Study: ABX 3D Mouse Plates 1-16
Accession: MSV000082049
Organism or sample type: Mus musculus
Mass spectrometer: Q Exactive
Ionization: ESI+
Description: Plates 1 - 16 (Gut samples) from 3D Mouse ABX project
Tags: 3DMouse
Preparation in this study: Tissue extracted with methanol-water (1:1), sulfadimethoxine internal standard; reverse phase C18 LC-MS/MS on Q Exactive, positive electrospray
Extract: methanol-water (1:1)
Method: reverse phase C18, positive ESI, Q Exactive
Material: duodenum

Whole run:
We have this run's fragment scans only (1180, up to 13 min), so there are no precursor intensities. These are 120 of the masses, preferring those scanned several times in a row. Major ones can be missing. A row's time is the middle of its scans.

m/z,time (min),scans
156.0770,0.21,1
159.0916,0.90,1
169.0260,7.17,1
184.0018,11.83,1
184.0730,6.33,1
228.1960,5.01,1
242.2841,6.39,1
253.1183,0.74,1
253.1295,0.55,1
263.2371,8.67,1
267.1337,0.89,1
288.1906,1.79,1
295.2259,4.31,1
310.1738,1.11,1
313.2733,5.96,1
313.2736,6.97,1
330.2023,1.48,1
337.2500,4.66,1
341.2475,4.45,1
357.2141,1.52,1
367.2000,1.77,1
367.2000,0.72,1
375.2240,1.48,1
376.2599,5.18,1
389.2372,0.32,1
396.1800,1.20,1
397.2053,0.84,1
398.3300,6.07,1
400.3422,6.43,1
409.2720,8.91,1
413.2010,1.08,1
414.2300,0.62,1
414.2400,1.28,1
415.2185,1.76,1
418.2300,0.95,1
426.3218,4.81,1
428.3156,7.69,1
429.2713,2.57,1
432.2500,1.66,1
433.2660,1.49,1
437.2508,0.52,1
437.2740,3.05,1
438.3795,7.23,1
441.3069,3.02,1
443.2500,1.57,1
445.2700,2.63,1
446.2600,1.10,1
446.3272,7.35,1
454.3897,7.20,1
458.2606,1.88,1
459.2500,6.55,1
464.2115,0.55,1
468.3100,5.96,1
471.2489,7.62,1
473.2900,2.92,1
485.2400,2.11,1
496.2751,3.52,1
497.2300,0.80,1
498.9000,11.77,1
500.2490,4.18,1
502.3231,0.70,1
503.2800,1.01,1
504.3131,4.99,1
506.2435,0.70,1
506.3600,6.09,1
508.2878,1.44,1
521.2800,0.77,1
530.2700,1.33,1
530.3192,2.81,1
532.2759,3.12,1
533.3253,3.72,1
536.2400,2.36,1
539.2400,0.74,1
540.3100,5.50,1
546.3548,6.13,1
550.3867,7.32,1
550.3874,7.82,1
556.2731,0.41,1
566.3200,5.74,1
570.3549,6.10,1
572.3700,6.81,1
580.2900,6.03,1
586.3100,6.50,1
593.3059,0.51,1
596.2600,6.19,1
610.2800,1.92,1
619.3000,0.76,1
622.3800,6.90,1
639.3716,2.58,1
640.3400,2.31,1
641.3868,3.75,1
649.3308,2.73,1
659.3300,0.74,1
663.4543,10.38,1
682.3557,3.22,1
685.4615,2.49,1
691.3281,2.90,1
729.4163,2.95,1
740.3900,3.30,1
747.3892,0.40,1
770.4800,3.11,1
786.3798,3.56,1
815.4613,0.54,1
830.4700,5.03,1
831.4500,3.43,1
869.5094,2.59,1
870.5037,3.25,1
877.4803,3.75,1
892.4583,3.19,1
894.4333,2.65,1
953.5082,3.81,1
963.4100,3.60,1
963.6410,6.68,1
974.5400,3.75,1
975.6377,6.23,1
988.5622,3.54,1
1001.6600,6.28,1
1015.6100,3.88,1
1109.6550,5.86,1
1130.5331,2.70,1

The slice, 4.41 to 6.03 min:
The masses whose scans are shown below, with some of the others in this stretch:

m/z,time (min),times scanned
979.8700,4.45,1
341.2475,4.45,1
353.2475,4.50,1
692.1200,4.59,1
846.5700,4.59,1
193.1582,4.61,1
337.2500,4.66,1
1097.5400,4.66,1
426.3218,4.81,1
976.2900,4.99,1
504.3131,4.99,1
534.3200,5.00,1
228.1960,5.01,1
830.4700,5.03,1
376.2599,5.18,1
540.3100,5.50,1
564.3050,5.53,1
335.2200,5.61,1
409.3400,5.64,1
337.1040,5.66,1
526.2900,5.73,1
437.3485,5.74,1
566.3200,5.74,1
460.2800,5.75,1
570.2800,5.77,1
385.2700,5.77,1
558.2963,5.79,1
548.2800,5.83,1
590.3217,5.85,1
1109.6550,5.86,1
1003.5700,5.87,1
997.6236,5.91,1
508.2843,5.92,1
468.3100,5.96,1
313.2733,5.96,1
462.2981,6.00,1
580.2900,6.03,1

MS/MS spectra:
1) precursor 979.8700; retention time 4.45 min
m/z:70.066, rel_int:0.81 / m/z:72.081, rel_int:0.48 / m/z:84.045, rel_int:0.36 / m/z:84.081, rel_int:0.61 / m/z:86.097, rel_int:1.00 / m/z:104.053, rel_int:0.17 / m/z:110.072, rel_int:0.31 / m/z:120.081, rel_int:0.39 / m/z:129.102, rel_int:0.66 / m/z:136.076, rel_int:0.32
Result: Low-mass fragments fit 136.076 C8H10NO+, 120.081 C8H10N+, 86.097 C5H12N+, 84.081 C5H10N+, 84.045 C4H6NO+, 72.081 C4H10N+, 70.066 C4H8N+. Often a marker: 136.076 (tyrosine immonium), 120.081 (phenylalanine immonium), 86.097 (leucine or isoleucine immonium); isomers are possible.

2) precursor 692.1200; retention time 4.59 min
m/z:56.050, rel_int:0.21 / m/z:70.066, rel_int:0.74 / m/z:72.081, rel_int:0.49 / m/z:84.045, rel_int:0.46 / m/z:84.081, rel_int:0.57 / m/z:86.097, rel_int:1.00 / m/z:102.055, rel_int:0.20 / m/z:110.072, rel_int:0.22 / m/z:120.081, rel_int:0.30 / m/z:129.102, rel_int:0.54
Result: Low-mass fragments fit 120.081 C8H10N+, 110.072 C5H8N3+, 102.055 C4H8NO2+, 86.097 C5H12N+, 84.081 C5H10N+, 84.045 C4H6NO+, 72.081 C4H10N+, 70.066 C4H8N+, 56.050 C3H6N+. Often a marker: 120.081 (phenylalanine immonium), 110.072 (histidine immonium), 86.097 (leucine or isoleucine immonium); isomers are possible.

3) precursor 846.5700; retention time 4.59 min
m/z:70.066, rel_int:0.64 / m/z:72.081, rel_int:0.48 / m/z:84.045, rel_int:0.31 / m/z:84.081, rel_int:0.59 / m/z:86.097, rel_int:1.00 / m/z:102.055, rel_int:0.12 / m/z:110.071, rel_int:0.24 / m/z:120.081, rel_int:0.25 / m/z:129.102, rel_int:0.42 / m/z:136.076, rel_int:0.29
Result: Low-mass fragments fit 136.076 C8H10NO+, 120.081 C8H10N+, 110.071 C5H8N3+, 102.055 C4H8NO2+, 86.097 C5H12N+, 84.081 C5H10N+, 84.045 C4H6NO+, 72.081 C4H10N+, 70.066 C4H8N+. Often a marker: 136.076 (tyrosine immonium), 120.081 (phenylalanine immonium), 110.071 (histidine immonium); isomers are possible.

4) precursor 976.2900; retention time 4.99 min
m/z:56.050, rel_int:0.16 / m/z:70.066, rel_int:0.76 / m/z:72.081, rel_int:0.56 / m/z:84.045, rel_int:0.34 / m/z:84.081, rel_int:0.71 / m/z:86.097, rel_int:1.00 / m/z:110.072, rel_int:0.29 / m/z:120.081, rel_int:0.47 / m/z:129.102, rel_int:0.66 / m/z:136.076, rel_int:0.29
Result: Low-mass fragments fit 136.076 C8H10NO+, 120.081 C8H10N+, 86.097 C5H12N+, 84.081 C5H10N+, 84.045 C4H6NO+, 72.081 C4H10N+, 70.066 C4H8N+, 56.050 C3H6N+. Often a marker: 136.076 (tyrosine immonium), 120.081 (phenylalanine immonium), 86.097 (leucine or isoleucine immonium); isomers are possible.

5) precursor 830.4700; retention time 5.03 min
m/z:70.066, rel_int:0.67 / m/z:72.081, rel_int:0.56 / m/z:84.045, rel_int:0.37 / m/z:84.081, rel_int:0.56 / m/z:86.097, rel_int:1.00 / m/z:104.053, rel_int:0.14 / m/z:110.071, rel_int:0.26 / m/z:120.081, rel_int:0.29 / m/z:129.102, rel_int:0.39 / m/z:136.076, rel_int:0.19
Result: Low-mass fragments fit 120.081 C8H10N+, 110.071 C5H8N3+, 86.097 C5H12N+, 84.081 C5H10N+, 84.045 C4H6NO+, 72.081 C4H10N+, 70.066 C4H8N+. Often a marker: 120.081 (phenylalanine immonium), 110.071 (histidine immonium), 86.097 (leucine or isoleucine immonium); isomers are possible.

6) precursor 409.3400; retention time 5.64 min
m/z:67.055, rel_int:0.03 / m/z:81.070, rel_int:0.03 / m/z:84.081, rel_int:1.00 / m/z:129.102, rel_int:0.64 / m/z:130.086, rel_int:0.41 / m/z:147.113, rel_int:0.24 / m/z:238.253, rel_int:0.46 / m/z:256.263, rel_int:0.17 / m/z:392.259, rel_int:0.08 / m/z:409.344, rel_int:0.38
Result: Tentatively the lipid FA 18:2 amide of lysine (C24H44N2O3, [M+H]+).
Assigned peaks:
  84.081 C5H10N+
  130.086 C6H12NO2+
  147.113 C6H15N2O2+
  238.253 C16H32N+
  256.263 C16H34NO+
  409.344 C24H45N2O3+ precursor

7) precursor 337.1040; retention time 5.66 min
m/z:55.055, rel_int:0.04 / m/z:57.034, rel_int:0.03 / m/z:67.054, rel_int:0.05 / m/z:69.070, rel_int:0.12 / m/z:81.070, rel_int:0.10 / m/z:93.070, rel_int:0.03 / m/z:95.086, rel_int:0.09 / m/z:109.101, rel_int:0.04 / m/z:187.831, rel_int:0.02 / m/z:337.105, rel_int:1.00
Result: Ion C18H18NaO5+, likely [M+Na]+ of C18H18O5; structure open.
Assigned peaks:
  55.055 C4H7+
  57.034 C3H5O+
  67.054 C5H7+
  69.070 C5H9+
  81.070 C6H9+
  93.070 C7H9+
  95.086 C7H11+
  109.101 C8H13+
  337.105 C18H18NaO5+ precursor

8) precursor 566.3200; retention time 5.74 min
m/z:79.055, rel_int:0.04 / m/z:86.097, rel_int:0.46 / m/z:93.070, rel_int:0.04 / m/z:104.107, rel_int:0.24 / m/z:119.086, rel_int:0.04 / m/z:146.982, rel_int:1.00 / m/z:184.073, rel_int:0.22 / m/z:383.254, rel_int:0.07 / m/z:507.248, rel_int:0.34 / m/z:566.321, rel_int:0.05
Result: Ion C28H50NNaO7P+, likely [M+Na]+ of C28H50NO7P; structure open.
Assigned peaks:
  79.055 C6H7+
  86.097 C5H12N+
  93.070 C7H9+
  104.107 C5H14NO+
  119.086 C9H11+
  146.982 C2H5NaO4P+
  507.248 C25H41NaO7P+ loss of C3H9N
  566.321 C28H50NNaO7P+ precursor

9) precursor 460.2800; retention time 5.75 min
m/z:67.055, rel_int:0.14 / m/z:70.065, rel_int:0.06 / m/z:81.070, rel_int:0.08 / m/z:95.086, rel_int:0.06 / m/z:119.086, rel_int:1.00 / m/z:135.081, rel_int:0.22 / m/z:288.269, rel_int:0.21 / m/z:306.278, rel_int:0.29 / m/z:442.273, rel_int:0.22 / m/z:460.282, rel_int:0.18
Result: Candidate ion formulas, none certain: C25H38N3O5+, score 0.65; C21H44NNaO6P+, score 0.34. The first would be C25H37N3O5 as [M+H]+. If C25H38N3O5+: fragments: 442.273 C25H36N3O4+, 288.269 C20H34N+, 135.081 C9H11O+, 119.086 C9H11+, 95.086 C7H11+, 81.070 C6H9+, 70.065 C4H8N+, 67.055 C5H7+.

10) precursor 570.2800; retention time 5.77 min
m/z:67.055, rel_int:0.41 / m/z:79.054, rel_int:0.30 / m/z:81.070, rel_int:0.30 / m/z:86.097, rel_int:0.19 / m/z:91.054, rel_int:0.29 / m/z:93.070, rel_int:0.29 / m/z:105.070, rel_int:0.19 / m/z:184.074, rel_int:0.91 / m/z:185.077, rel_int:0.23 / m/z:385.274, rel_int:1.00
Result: Tentative composition C28H45NO9P+. A better scan would help confirm this.
Assigned peaks:
  67.055 C5H7+
  79.054 C6H7+
  81.070 C6H9+
  86.097 C5H12N+
  91.054 C7H7+
  93.070 C7H9+
  105.070 C8H9+
  184.074 C5H15NO4P+
  385.274 C25H37O3+

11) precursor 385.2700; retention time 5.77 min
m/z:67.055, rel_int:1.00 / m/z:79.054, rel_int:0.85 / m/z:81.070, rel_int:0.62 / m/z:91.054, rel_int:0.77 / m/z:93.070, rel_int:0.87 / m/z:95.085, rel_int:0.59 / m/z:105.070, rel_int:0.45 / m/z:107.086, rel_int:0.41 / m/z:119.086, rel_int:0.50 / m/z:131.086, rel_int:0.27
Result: The ion is C20H37N2O5+. A better scan would help confirm this.
Structure candidates, most likely first:
  0.08 CCCCCCCCCCCCC(O)CC(=O)NCC(=O)NC(CO)C(=O)O as [M+H-H2O]+ (in silico)
  0.06 CC(C)CCCCCCCCCC(O)CC(=O)NCC(=O)NC(CO)C(=O)O as [M+H-H2O]+ (in silico)
  0.03 CCCCCC=CCCCCCCCC(=O)NCC(=O)NC(CO)C(=O)O as [M+H]+ (in silico)
  0.83 other
Assigned peaks:
  67.055 C5H7+
  79.054 C6H7+
  81.070 C6H9+
  91.054 C7H7+
  93.070 C7H9+
  95.085 C7H11+
  105.070 C8H9+
  107.086 C8H11+
  119.086 C9H11+
  131.086 C10H11+

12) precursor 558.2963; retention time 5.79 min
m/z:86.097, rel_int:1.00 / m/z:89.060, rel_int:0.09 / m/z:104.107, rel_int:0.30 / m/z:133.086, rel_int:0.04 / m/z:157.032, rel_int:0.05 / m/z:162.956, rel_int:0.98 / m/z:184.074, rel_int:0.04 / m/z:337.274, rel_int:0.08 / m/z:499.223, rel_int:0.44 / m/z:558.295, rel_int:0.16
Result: Probably LPC 18:2, C26H50NO7P, as [M+K]+. A better scan would help confirm this.
Assigned peaks:
  86.097 C5H12N+
  104.107 C5H14NO+
  162.956 C2H5KO4P+
  337.274 C21H37O3+
  499.223 C23H41KO7P+ loss of C3H9N
  558.295 C26H50KNO7P+ precursor

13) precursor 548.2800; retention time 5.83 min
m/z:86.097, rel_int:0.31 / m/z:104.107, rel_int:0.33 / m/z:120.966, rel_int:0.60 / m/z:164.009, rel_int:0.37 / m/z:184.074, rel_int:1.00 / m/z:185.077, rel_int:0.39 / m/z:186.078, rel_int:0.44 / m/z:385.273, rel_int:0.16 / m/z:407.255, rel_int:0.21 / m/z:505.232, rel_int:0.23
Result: Low-mass fragments fit 104.107 C5H14NO+, 86.097 C5H12N+. Often a marker: 104.107 (choline); isomers are possible.

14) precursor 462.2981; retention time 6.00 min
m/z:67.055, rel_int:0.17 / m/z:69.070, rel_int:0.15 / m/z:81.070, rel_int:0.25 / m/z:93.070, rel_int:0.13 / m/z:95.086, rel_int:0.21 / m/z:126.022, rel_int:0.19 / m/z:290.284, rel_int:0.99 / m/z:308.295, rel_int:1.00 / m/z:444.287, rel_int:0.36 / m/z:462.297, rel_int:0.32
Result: Probably LPE O-18:3, C23H44NO6P, as [M+H]+.
Assigned peaks:
  67.055 C5H7+
  69.070 C5H9+
  81.070 C6H9+
  93.070 C7H9+
  95.086 C7H11+
  290.284 C20H36N+
  308.295 C20H38NO+
  444.287 C23H43NO5P+ loss of H2O
  462.297 C23H45NO6P+ precursor

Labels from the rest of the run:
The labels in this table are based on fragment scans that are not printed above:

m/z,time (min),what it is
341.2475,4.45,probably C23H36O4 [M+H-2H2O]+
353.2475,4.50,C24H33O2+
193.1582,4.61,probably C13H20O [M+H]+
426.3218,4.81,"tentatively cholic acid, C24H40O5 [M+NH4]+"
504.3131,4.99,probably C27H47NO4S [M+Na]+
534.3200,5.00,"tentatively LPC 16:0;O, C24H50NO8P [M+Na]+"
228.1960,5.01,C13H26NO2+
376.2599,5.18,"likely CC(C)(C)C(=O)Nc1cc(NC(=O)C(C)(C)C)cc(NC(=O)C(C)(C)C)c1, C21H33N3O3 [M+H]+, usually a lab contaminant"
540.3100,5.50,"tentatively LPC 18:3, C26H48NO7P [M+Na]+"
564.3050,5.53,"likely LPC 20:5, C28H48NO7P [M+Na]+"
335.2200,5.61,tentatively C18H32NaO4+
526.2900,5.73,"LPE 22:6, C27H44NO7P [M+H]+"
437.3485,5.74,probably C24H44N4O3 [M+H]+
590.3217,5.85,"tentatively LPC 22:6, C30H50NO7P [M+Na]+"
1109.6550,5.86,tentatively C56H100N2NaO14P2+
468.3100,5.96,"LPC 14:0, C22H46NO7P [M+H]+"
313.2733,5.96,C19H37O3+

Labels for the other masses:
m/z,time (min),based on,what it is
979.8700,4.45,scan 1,unlabelled
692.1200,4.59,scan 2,unlabelled
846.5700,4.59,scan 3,unlabelled
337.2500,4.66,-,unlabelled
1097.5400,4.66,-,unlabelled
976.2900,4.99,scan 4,unlabelled
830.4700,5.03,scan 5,unlabelled
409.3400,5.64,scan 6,"tentatively FA 18:2 amide of lysine, C24H44N2O3 [M+H]+"
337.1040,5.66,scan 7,probably C18H18O5 [M+Na]+
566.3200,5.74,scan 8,probably C28H50NO7P [M+Na]+
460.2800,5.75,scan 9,unlabelled
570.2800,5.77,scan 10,tentatively C28H45NO9P+
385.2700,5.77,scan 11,probably C20H37N2O5+
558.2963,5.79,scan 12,"likely LPC 18:2, C26H50NO7P [M+K]+"
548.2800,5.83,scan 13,unlabelled
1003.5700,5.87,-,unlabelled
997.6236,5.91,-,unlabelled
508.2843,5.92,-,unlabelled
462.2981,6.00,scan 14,"likely LPE O-18:3, C23H44NO6P [M+H]+"
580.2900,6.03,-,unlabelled